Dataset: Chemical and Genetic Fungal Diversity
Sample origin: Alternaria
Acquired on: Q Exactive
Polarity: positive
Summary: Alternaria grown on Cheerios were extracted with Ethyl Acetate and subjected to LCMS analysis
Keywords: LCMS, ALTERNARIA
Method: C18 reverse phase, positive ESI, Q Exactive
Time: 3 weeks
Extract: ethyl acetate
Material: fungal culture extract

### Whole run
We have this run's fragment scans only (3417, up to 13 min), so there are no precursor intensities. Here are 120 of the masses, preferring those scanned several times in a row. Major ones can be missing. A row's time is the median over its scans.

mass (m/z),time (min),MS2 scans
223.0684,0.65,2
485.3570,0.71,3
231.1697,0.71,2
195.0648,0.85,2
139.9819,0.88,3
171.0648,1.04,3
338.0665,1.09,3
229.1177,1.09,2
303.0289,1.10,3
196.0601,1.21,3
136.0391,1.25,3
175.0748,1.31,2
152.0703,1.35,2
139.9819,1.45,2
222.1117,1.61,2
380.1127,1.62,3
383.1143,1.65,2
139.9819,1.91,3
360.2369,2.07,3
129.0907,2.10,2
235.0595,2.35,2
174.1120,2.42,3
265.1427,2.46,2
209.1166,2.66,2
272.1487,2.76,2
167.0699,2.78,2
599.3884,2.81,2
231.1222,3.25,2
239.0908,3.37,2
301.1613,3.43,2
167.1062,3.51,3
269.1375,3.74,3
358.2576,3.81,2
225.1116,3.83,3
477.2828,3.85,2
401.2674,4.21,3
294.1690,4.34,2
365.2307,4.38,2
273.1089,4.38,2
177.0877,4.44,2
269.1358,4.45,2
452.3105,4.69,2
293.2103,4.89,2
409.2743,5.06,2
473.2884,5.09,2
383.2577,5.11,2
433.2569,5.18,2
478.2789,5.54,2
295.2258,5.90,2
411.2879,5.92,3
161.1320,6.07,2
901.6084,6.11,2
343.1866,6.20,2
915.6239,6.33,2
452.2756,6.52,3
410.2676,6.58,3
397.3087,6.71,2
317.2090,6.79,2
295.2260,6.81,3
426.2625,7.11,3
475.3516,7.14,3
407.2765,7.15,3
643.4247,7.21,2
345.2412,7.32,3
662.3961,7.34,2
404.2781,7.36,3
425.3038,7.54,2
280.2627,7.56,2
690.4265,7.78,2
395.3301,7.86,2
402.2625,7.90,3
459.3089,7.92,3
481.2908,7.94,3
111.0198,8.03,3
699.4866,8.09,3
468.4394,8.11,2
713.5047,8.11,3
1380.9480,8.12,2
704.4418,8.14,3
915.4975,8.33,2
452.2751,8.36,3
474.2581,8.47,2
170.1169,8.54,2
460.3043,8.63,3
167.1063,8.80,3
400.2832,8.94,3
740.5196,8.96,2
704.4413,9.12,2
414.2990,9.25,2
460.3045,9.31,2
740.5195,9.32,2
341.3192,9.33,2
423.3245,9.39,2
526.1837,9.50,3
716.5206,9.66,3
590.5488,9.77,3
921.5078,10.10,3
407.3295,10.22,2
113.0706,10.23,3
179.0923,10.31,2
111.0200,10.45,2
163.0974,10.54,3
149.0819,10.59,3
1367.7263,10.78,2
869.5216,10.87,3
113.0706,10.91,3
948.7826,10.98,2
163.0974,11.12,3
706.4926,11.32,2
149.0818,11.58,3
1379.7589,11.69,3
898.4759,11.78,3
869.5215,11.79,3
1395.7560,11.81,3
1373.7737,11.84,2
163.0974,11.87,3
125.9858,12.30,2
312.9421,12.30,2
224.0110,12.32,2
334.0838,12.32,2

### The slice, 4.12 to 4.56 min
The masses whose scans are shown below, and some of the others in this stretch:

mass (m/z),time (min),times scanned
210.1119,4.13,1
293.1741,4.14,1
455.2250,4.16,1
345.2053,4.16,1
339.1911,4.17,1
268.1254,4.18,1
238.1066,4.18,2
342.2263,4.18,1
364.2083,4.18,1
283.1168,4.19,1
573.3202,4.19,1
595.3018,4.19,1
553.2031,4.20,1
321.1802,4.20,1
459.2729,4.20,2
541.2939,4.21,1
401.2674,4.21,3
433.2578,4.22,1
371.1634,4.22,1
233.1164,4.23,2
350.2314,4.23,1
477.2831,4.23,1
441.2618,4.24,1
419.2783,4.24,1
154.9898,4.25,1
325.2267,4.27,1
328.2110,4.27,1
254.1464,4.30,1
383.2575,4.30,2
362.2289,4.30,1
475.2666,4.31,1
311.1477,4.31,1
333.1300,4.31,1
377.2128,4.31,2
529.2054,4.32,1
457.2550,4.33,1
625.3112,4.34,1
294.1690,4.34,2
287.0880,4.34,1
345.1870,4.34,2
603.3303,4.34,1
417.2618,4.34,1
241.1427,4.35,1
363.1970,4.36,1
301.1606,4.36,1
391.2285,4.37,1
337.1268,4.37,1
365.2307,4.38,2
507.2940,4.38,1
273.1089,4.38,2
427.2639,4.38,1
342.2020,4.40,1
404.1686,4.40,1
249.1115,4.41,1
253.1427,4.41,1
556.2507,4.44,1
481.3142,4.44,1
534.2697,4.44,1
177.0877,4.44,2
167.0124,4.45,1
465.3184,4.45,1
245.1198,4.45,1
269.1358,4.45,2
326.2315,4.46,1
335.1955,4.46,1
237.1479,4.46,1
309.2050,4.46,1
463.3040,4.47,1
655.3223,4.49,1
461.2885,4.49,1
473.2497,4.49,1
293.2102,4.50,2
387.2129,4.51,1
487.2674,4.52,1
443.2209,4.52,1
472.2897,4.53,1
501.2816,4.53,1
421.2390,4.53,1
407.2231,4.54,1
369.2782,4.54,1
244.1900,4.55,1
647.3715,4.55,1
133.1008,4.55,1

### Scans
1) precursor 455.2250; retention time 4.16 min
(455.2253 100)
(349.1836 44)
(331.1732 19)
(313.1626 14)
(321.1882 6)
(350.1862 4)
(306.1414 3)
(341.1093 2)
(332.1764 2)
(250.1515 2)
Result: Tentatively CC(C)CC1NC(=O)C(C)N(C)C(=O)CNC(=O)C(C(O)c2ccccc2)N(C)C1=O or a related isomer (C22H32N4O5, [M+Na]+).
Peak assignments: 306.1414 C13H21N3NaO4+ | 313.1626 C15H22N4NaO2+ | 321.1882 C14H26N4NaO3+ | 331.1732 C15H24N4NaO3+ | 341.1093 C16H18N2NaO5+ | 349.1836 C15H26N4NaO4+ | 455.2253 C22H32N4NaO5+ (precursor)

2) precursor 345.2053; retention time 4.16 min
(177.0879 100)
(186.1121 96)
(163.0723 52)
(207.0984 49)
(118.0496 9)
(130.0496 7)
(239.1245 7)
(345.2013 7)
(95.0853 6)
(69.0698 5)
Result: Ion formula C21H29O4+; adduct and structure open. A better scan would help confirm this. Some main peaks are unassigned, so the spectrum may be mixed.

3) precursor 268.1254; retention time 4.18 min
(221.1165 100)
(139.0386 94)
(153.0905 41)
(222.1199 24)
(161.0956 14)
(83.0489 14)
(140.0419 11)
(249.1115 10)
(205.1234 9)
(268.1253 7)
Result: Ion formula probably C14H19O5+. The selected precursor is its M+1 isotope peak.

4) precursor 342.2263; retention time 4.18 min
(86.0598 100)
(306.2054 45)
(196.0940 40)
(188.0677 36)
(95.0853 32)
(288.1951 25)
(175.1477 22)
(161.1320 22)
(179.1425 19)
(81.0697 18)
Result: Likely formula C18H31NO5 ([M+H]+, ion C18H32NO5+).
Peak assignments: 81.0697 C6H9+ | 86.0598 C4H8NO+ | 95.0853 C7H11+ | 161.1320 C12H17+ | 175.1477 C13H19+ | 179.1425 C12H19O+ | 288.1951 C18H26NO2+ | 306.2054 C18H28NO3+

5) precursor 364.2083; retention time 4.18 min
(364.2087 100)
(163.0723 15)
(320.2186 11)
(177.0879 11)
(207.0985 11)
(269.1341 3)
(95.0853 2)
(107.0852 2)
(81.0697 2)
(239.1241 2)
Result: Comes out with scan 4, and the two masses fit one molecule, C18H31NO5, as [M+H]+ there and [M+Na]+ here. So this ion is probably C18H31NNaO5+.
Peak assignments: 81.0697 C6H9+ | 95.0853 C7H11+ | 107.0852 C8H11+ | 163.0723 C8H12NaO2+ | 177.0879 C9H14NaO2+ | 207.0985 C10H16NaO3+ | 239.1241 C11H20NaO4+ | 320.2186 C17H31NNaO3+ | 364.2087 C18H31NNaO5+ (precursor)

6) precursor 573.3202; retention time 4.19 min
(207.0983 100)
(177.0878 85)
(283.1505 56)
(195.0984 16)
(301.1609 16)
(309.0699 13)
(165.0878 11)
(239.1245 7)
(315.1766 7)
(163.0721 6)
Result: Ion formula probably C36H45O6+. This ion alone may not settle the call. Some main peaks are unassigned, so the spectrum may be mixed.

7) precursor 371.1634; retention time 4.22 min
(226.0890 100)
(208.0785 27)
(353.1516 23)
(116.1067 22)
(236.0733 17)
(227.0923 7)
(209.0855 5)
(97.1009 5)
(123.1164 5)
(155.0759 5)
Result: Fragments with one fitting formula: 123.1164 C9H15+, 116.1067 C6H14NO+, 97.1009 C7H13+. Formula candidates: C17H27N2O5S+ 0.20.

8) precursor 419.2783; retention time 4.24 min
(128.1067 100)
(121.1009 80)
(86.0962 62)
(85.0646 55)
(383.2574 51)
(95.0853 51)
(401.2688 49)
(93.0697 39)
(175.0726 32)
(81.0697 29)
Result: Precursor loses H2O to 401.2688, 2 H2O to 383.2574. Fragments with one fitting formula: 128.1067 C7H14NO+, 95.0853 C7H11+, 93.0697 C7H9+, 86.0962 C5H12N+, 85.0646 C5H9O+, 81.0697 C6H9+.

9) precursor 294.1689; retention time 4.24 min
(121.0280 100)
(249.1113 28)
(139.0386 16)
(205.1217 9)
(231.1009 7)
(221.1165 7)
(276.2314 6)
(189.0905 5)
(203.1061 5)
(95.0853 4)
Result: Ion formula C16H24NO4+; adduct and structure open.
Peak assignments: 95.0853 C7H11+ | 121.0280 C7H5O2+ | 139.0386 C7H7O3+ | 189.0905 C12H13O2+ | 203.1061 C13H15O2+ | 205.1217 C13H17O2+ | 221.1165 C13H17O3+ | 231.1009 C14H15O3+ | 249.1113 C14H17O4+

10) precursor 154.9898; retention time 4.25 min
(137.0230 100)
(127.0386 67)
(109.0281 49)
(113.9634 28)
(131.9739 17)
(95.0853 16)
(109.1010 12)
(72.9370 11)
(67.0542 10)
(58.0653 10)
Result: Probably not a sample metabolite as such: iron adduct ion, FeC4H7N2O+. A better scan would help confirm this.

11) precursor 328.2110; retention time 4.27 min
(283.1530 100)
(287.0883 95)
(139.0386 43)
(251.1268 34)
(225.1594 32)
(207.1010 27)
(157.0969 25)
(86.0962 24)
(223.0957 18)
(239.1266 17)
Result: Ion formula C17H30NO5+; adduct and structure open.
Peak assignments: 139.0386 C7H7O3+ | 239.1266 C13H19O4+ | 251.1268 C14H19O4+ | 283.1530 C15H23O5+

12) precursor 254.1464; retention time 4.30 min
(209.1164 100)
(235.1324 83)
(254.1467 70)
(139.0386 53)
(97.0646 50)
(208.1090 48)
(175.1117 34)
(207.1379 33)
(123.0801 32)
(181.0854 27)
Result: Fragments with one fitting formula: 97.0646 C6H9O+.

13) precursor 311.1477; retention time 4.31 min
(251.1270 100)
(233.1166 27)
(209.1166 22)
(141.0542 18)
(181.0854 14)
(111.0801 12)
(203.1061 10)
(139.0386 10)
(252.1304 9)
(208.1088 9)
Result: Likely formula C16H22O6 ([M+H]+, ion C16H23O6+).
Peak assignments: 111.0801 C7H11O+ | 139.0386 C7H7O3+ | 141.0542 C7H9O3+ | 181.0854 C10H13O3+ | 203.1061 C13H15O2+ | 209.1166 C12H17O3+ | 233.1166 C14H17O3+ | 251.1270 C14H19O4+

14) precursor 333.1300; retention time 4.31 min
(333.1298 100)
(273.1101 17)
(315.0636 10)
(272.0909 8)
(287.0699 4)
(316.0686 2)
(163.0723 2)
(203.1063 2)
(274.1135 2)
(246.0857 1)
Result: Appears at about the same time as scan 13, and together they fit one molecule, C16H22O6, as [M+H]+ there and [M+Na]+ here. The ion is then C16H22NaO6+.

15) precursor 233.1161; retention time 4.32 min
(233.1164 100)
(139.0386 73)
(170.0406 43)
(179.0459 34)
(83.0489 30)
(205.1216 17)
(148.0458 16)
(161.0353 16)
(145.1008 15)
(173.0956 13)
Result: Ion formula C14H17O3+; adduct and structure open.
Peak assignments: 83.0489 C5H7O+ | 139.0386 C7H7O3+ | 145.1008 C11H13+ | 173.0956 C12H13O+ | 205.1216 C13H17O2+ | 233.1164 C14H17O3+ (precursor)

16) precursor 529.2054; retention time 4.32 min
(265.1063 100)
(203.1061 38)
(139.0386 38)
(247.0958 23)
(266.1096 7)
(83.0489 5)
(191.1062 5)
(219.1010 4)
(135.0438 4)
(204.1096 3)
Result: Ion formula C28H33O10+; adduct and structure open.
Peak assignments: 83.0489 C5H7O+ | 139.0386 C7H7O3+ | 191.1062 C12H15O2+ | 203.1061 C13H15O2+ | 219.1010 C13H15O3+ | 247.0958 C14H15O4+ | 265.1063 C14H17O5+

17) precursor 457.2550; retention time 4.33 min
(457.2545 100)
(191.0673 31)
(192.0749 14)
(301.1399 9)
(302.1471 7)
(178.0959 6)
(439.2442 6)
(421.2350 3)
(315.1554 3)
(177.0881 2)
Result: Likely formula C25H38O6 ([M+Na]+, ion C25H38NaO6+).
Peak assignments: 177.0881 C9H14NaO2+ | 191.0673 C9H12NaO3+ | 301.1399 C16H22NaO4+ | 302.1471 C16H23NaO4+• | 315.1554 C17H24NaO4+ | 439.2442 C25H36NaO5+ | 457.2545 C25H38NaO6+ (precursor)

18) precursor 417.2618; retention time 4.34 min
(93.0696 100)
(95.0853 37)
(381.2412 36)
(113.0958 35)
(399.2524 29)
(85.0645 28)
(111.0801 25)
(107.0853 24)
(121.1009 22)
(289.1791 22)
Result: Ion formula C25H37O5+; adduct and structure open.
Peak assignments: 85.0645 C5H9O+ | 93.0696 C7H9+ | 95.0853 C7H11+ | 107.0853 C8H11+ | 111.0801 C7H11O+ | 113.0958 C7H13O+ | 289.1791 C18H25O3+ | 381.2412 C25H33O3+ | 399.2524 C25H35O4+

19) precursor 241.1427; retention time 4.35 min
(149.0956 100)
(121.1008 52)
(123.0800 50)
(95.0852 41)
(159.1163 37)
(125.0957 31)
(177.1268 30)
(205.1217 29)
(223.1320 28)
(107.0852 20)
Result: Likely formula C13H20O4 ([M+H]+, ion C13H21O4+).
Peak assignments: 95.0852 C7H11+ | 107.0852 C8H11+ | 123.0800 C8H11O+ | 125.0957 C8H13O+ | 149.0956 C10H13O+ | 159.1163 C12H15+ | 177.1268 C12H17O+ | 205.1217 C13H17O2+ | 223.1320 C13H19O3+

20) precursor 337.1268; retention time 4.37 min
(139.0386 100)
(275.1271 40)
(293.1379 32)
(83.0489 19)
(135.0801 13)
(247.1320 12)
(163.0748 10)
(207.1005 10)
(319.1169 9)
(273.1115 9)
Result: Ion formula C17H21O7+; adduct and structure open.
Peak assignments: 83.0489 C5H7O+ | 135.0801 C9H11O+ | 139.0386 C7H7O3+ | 163.0748 C10H11O2+ | 207.1005 C12H15O3+ | 247.1320 C15H19O3+ | 273.1115 C16H17O4+ | 275.1271 C16H19O4+ | 293.1379 C16H21O5+ | 319.1169 C17H19O6+

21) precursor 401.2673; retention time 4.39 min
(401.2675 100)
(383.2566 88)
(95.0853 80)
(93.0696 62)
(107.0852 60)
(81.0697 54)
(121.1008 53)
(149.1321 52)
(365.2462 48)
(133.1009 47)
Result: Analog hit: terpestacin | CC1=CCC2(C)C(=O)C(=O)C(=C(C)CO)C2CCC(C)C(O)CCC(C)=CCC1 | [M+H]+ | delta -2.0157 | -H2. Likely C25H36O4, observed as [M+H]+. Reads as two fewer hydrogens (one more ring or double bond). The formula is firmer than the structure.
Peak assignments: 81.0697 C6H9+ | 93.0696 C7H9+ | 95.0853 C7H11+ | 107.0852 C8H11+ | 133.1009 C10H13+ | 149.1321 C11H17+ | 365.2462 C25H33O2+ | 383.2566 C25H35O3+ | 401.2675 C25H37O4+ (precursor)

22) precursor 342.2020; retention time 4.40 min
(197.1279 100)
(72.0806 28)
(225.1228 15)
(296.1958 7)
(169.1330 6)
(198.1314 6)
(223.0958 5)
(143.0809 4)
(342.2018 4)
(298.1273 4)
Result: Likely formula C16H27N3O5 ([M+H]+, ion C16H28N3O5+). Class: Carboxylic acids and derivatives.
Peak assignments: 72.0806 C4H10N+ | 143.0809 C6H11N2O2+ | 169.1330 C9H17N2O+ | 197.1279 C10H17N2O2+ | 223.0958 C12H15O4+ | 225.1228 C11H17N2O3+ | 296.1958 C15H26N3O3+ | 342.2018 C16H28N3O5+ (precursor)

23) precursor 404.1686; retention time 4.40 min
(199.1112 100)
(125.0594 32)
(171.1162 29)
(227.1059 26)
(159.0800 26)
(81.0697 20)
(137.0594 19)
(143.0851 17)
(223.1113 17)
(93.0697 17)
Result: Ion formula probably C21H26NO7+. A better scan would help confirm this.
Peak assignments: 81.0697 C6H9+ | 93.0697 C7H9+ | 125.0594 C7H9O2+ | 137.0594 C8H9O2+ | 143.0851 C11H11+ | 159.0800 C11H11O+ | 171.1162 C13H15+ | 199.1112 C14H15O+ | 223.1113 C16H15O+ | 227.1059 C15H15O2+

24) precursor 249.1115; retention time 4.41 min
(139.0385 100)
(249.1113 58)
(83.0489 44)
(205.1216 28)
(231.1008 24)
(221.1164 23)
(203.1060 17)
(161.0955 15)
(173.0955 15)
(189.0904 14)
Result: Ion formula C14H17O4+; adduct and structure open.
Peak assignments: 83.0489 C5H7O+ | 139.0385 C7H7O3+ | 161.0955 C11H13O+ | 173.0955 C12H13O+ | 189.0904 C12H13O2+ | 203.1060 C13H15O2+ | 205.1216 C13H17O2+ | 221.1164 C13H17O3+ | 231.1008 C14H15O3+ | 249.1113 C14H17O4+ (precursor)

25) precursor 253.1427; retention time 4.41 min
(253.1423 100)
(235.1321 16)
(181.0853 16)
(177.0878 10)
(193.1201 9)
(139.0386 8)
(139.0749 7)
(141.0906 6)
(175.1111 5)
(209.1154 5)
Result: Likely formula C14H20O4 ([M+H]+, ion C14H21O4+).
Candidates for C14H20O4 [M+H]+, with the chance of each: 0.11 CCC(C=C(C)c1cc(OC)c(C)c(=O)o1)CO | 0.04 CC=C(C)C(O)C(C)c1cc(OC)c(C)c(=O)o1 | 0.85 something else
Peak assignments: 139.0386 C7H7O3+ | 139.0749 C8H11O2+ | 141.0906 C8H13O2+ | 175.1111 C12H15O+ | 181.0853 C10H13O3+ | 235.1321 C14H19O3+ | 253.1423 C14H21O4+ (precursor)

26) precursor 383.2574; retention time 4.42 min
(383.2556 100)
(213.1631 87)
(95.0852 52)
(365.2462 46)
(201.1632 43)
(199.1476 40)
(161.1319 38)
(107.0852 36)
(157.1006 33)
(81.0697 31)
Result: Ion formula probably C25H35O3+.
Peak assignments: 81.0697 C6H9+ | 95.0852 C7H11+ | 107.0852 C8H11+ | 157.1006 C12H13+ | 161.1319 C12H17+ | 199.1476 C15H19+ | 201.1632 C15H21+ | 213.1631 C16H21+ | 365.2462 C25H33O2+ | 383.2556 C25H35O3+ (precursor)

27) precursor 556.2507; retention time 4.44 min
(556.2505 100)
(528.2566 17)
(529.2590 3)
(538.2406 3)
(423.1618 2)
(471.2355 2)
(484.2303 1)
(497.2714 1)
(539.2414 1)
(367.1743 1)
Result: Likely formula C29H35N5O5 ([M+Na]+, ion C29H35N5NaO5+). Class: Carboxylic acids and derivatives.
Peak assignments: 423.1618 C20H24N4NaO5+ | 471.2355 C26H32N4NaO3+ | 484.2303 C26H31N5NaO3+ | 528.2566 C28H35N5NaO4+ | 538.2406 C29H33N5NaO4+ | 556.2505 C29H35N5NaO5+ (precursor)

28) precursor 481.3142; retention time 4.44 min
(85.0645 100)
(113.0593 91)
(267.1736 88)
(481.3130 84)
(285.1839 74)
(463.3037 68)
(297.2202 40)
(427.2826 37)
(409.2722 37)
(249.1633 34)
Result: Likely formula C27H44O7 ([M+H]+, ion C27H45O7+). Class: Steroids and steroid derivatives.
Peak assignments: 85.0645 C5H9O+ | 113.0593 C6H9O2+ | 249.1633 C19H21+ | 409.2722 C27H37O3+ | 427.2826 C27H39O4+ | 463.3037 C27H43O6+ | 481.3130 C27H45O7+ (precursor)

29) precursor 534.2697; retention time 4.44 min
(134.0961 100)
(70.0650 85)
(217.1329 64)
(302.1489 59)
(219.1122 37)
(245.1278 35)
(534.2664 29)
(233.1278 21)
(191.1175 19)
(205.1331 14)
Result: Comes out with scan 27, and together they fit one molecule, C29H35N5O5, as [M+Na]+ there and [M+H]+ here. The ion is then C29H36N5O5+.
Candidates for C29H35N5O5 [M+H]+, with the chance of each: 0.20 CC1NC(=O)C(Cc2ccccc2)N(C)C(=O)CNC(=O)C(Cc2ccccc2)NC(=O)C2CCCN2C1=O (in silico) | 0.80 something else
Peak assignments: 70.0650 C4H8N+ | 134.0961 C9H12N+ | 191.1175 C11H15N2O+ | 205.1331 C12H17N2O+ | 217.1329 C13H17N2O+ | 219.1122 C12H15N2O2+ | 233.1278 C13H17N2O2+ | 245.1278 C14H17N2O2+ | 302.1489 C16H20N3O3+ | 534.2664 C29H36N5O5+ (precursor)

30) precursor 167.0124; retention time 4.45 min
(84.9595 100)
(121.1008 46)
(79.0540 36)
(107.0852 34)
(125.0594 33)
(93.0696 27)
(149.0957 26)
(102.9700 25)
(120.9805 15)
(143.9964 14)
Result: Reads as inorganic or metal-containing ion. A better scan would help confirm this.

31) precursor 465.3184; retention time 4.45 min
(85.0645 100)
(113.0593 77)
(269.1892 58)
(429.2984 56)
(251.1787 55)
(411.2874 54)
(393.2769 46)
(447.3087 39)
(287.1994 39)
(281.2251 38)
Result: Likely formula C27H44O6 ([M+H]+, ion C27H45O6+).
Peak assignments: 85.0645 C5H9O+ | 113.0593 C6H9O2+ | 251.1787 C19H23+ | 287.1994 C19H27O2+ | 393.2769 C27H37O2+ | 411.2874 C27H39O3+ | 429.2984 C27H41O4+ | 447.3087 C27H43O5+

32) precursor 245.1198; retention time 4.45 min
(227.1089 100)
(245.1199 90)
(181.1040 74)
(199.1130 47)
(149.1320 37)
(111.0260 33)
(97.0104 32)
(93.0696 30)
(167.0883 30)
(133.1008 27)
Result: Ion formula C12H21O3S+; adduct and structure open.
Peak assignments: 93.0696 C7H9+ | 97.0104 C5H5S+ | 111.0260 C6H7S+ | 133.1008 C10H13+ | 149.1320 C11H17+ | 167.0883 C10H15S+ | 181.1040 C11H17S+ | 227.1089 C12H19O2S+ | 245.1199 C12H21O3S+ (precursor)

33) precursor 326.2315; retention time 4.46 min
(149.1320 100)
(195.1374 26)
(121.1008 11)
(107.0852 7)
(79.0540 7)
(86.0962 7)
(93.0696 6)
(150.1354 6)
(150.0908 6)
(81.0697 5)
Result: Ion formula C18H32NO4+; adduct and structure open.
Peak assignments: 79.0540 C6H7+ | 81.0697 C6H9+ | 86.0962 C5H12N+ | 93.0696 C7H9+ | 107.0852 C8H11+ | 149.1320 C11H17+ | 150.0908 C9H12NO+ | 195.1374 C12H19O2+

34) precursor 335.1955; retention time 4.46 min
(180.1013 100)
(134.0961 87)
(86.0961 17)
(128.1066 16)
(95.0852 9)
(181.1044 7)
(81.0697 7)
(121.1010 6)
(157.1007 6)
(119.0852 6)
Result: Likely formula C18H26N2O4 ([M+H]+, ion C18H27N2O4+). Class: Carboxylic acids and derivatives.
Candidates for C18H26N2O4 [M+H]+, with the chance of each: 0.24 Simplicilliumtide H, CCC(C)C(NC(C)=O)C(=O)N(C)C(Cc1ccccc1)C(=O)O | 0.06 CC(=O)NC(CC(C)C)C(=O)N(C)C(Cc1ccccc1)C(=O)O (in silico) | 0.70 something else
Peak assignments: 81.0697 C6H9+ | 86.0961 C5H12N+ | 95.0852 C7H11+ | 119.0852 C9H11+ | 128.1066 C7H14NO+ | 134.0961 C9H12N+ | 157.1007 C12H13+ | 180.1013 C10H14NO2+

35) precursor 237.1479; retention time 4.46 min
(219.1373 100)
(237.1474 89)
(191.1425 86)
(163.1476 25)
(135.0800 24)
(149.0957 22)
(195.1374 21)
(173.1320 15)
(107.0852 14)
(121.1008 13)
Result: Level 3: related to the [M+H]+ ion of Terrecyclic Acid, C=C1C(=O)CC2C3CCC(C(=O)O)C12CC3(C)C, with -C (-12.0000 Da). That gives C14H20O3 ([M+H]+). The formula is firmer than the structure.
Peak assignments: 107.0852 C8H11+ | 135.0800 C9H11O+ | 149.0957 C10H13O+ | 163.1476 C12H19+ | 173.1320 C13H17+ | 191.1425 C13H19O+ | 195.1374 C12H19O2+ | 219.1373 C14H19O2+ | 237.1474 C14H21O3+ (precursor)

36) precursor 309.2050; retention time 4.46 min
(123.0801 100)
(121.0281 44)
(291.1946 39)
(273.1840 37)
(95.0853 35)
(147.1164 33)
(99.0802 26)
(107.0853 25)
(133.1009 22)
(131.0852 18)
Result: Ion formula C18H29O4+; adduct and structure open.
Peak assignments: 95.0853 C7H11+ | 99.0802 C6H11O+ | 107.0853 C8H11+ | 121.0281 C7H5O2+ | 123.0801 C8H11O+ | 131.0852 C10H11+ | 133.1009 C10H13+ | 147.1164 C11H15+ | 273.1840 C18H25O2+ | 291.1946 C18H27O3+

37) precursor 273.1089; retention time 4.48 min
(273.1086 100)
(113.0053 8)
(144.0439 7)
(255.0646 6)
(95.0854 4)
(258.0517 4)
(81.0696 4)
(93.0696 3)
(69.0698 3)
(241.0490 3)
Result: Ion formula probably C14H18NaO4+.
Candidates for C14H18O4 [M+Na]+, with the chance of each: 0.09 CC(=O)C12OC1C1(C)C(=CC2=O)CCC(O)C1C | 0.06 CC(=O)C12OC1C1(C)C(=CC2=O)C(O)CCC1C | 0.85 something else
Peak assignments: 69.0698 C5H9+ | 81.0696 C6H9+ | 93.0696 C7H9+ | 95.0854 C7H11+ | 273.1086 C14H18NaO4+ (precursor)

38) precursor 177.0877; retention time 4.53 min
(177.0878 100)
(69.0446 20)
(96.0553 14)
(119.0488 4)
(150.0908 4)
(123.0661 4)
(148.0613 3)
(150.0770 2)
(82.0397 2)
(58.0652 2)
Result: Ion formula probably C7H9N6+.
Peak assignments: 69.0446 C3H5N2+ | 82.0397 C3H4N3+ | 96.0553 C4H6N3+ | 123.0661 C5H7N4+ | 148.0613 C6H6N5+ | 150.0770 C6H8N5+ | 177.0878 C7H9N6+ (precursor)

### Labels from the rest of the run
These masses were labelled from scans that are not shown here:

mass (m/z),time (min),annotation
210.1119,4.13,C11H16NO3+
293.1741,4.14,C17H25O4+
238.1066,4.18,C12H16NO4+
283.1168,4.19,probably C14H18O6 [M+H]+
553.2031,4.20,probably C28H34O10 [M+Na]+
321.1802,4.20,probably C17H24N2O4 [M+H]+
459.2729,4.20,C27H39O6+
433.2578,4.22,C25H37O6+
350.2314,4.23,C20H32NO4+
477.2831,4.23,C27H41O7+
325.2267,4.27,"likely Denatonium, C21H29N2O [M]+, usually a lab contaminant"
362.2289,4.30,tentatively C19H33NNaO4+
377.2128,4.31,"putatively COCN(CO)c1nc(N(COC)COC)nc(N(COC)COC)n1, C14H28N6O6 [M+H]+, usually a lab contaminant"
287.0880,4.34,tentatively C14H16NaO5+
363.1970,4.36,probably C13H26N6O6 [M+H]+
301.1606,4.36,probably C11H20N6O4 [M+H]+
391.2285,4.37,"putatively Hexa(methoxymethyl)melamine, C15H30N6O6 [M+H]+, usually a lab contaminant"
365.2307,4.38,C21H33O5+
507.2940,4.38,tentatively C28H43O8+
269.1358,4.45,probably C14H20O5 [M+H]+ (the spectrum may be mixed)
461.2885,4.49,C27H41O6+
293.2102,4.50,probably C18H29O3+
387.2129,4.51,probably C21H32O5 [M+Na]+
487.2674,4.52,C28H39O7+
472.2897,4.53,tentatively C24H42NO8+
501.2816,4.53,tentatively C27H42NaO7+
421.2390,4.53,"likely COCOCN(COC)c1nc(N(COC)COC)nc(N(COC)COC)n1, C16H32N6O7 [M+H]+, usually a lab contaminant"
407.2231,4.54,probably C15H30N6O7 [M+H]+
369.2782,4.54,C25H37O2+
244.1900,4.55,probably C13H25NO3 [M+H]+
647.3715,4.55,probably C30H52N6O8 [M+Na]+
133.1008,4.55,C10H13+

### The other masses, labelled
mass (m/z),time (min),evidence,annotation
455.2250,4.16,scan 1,"tentatively CC(C)CC1NC(=O)C(C)N(C)C(=O)CNC(=O)C(C(O)c2ccccc2)N(C)C1=O or an isomer, C22H32N4O5 [M+Na]+"
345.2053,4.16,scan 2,probably C21H29O4+ (the spectrum may be mixed)
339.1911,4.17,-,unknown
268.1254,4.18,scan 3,perhaps an isotope peak of C14H19O5+
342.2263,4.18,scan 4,probably C18H31NO5 [M+H]+
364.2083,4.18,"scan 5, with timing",probably [M+Na]+ of the molecule that gives 342.2263 (C18H31NO5)
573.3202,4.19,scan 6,tentatively C36H45O6+ (the spectrum may be mixed)
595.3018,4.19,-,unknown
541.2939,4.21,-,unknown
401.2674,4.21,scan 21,probably C25H36O4 [M+H]+
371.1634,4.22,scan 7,unknown
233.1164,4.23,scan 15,C14H17O3+
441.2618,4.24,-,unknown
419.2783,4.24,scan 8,unknown
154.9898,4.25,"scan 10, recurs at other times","probably an iron adduct ion (perhaps background, or a peak's tail)"
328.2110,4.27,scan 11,C17H30NO5+
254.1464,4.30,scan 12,unknown
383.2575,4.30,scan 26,tentatively C25H35O3+
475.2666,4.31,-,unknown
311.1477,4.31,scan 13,probably C16H22O6 [M+H]+
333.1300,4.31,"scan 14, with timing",probably [M+Na]+ of the molecule that gives 311.1477 (C16H22O6)
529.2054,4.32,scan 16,C28H33O10+
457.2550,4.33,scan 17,probably C25H38O6 [M+Na]+
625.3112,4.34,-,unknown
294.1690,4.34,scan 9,C16H24NO4+
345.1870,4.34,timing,probably [M+H-H2O]+ of the molecule that gives 363.1970 (C13H26N6O6)
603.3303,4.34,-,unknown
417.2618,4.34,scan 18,C25H37O5+
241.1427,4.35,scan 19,probably C13H20O4 [M+H]+
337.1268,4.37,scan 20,C17H21O7+
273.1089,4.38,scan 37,tentatively C14H18NaO4+
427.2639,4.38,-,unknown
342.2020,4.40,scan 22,probably C16H27N3O5 [M+H]+
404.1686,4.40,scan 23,tentatively C21H26NO7+
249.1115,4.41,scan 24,C14H17O4+
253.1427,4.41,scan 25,probably C14H20O4 [M+H]+
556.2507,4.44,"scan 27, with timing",probably [M+Na]+ of the molecule that gives 534.2697 (C29H35N5O5)
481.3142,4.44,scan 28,probably C27H44O7 [M+H]+
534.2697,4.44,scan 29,probably C29H35N5O5 [M+H]+
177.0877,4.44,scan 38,tentatively C7H9N6+
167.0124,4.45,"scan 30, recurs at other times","probably an inorganic or metal-containing ion (perhaps background, or a peak's tail)"
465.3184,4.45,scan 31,probably C27H44O6 [M+H]+
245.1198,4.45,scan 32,C12H21O3S+
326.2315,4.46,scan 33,C18H32NO4+
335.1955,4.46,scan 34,probably C18H26N2O4 [M+H]+
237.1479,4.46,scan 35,probably C14H20O3 [M+H]+
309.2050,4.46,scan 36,C18H29O4+
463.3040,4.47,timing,probably [M+H-H2O]+ of the molecule that gives 481.3142 (C27H44O7)
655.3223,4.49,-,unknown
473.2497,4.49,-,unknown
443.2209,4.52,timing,"probably [M+Na]+ of the molecule that gives 421.2390 (likely COCOCN(COC)c1nc(N(COC)COC)nc(N(COC)COC)n1), usually a lab contaminant"

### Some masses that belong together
- At 4.18 min, 2 masses probably come from one molecule, C18H31NO5: 342.2263 [M+H]+ and 364.2083 [M+Na]+.
- At 4.31 min, 2 masses probably come from one molecule, C16H22O6: 311.1477 [M+H]+ and 333.1300 [M+Na]+.
- At 4.36 min, 2 masses probably come from one molecule, C13H26N6O6: 363.1970 [M+H]+ and 345.1870 [M+H-H2O]+.
- At 4.44 min, 2 masses probably come from one molecule, C27H44O7: 481.3142 [M+H]+ and 463.3040 [M+H-H2O]+.
- At 4.44 min, 2 masses probably come from one molecule, C29H35N5O5: 534.2697 [M+H]+ and 556.2507 [M+Na]+.
- At 4.53 min, 2 masses probably come from one molecule, likely COCOCN(COC)c1nc(N(COC)COC)nc(N(COC)COC)n1 (C16H32N6O7), usually a lab contaminant: 421.2390 [M+H]+ and 443.2209 [M+Na]+.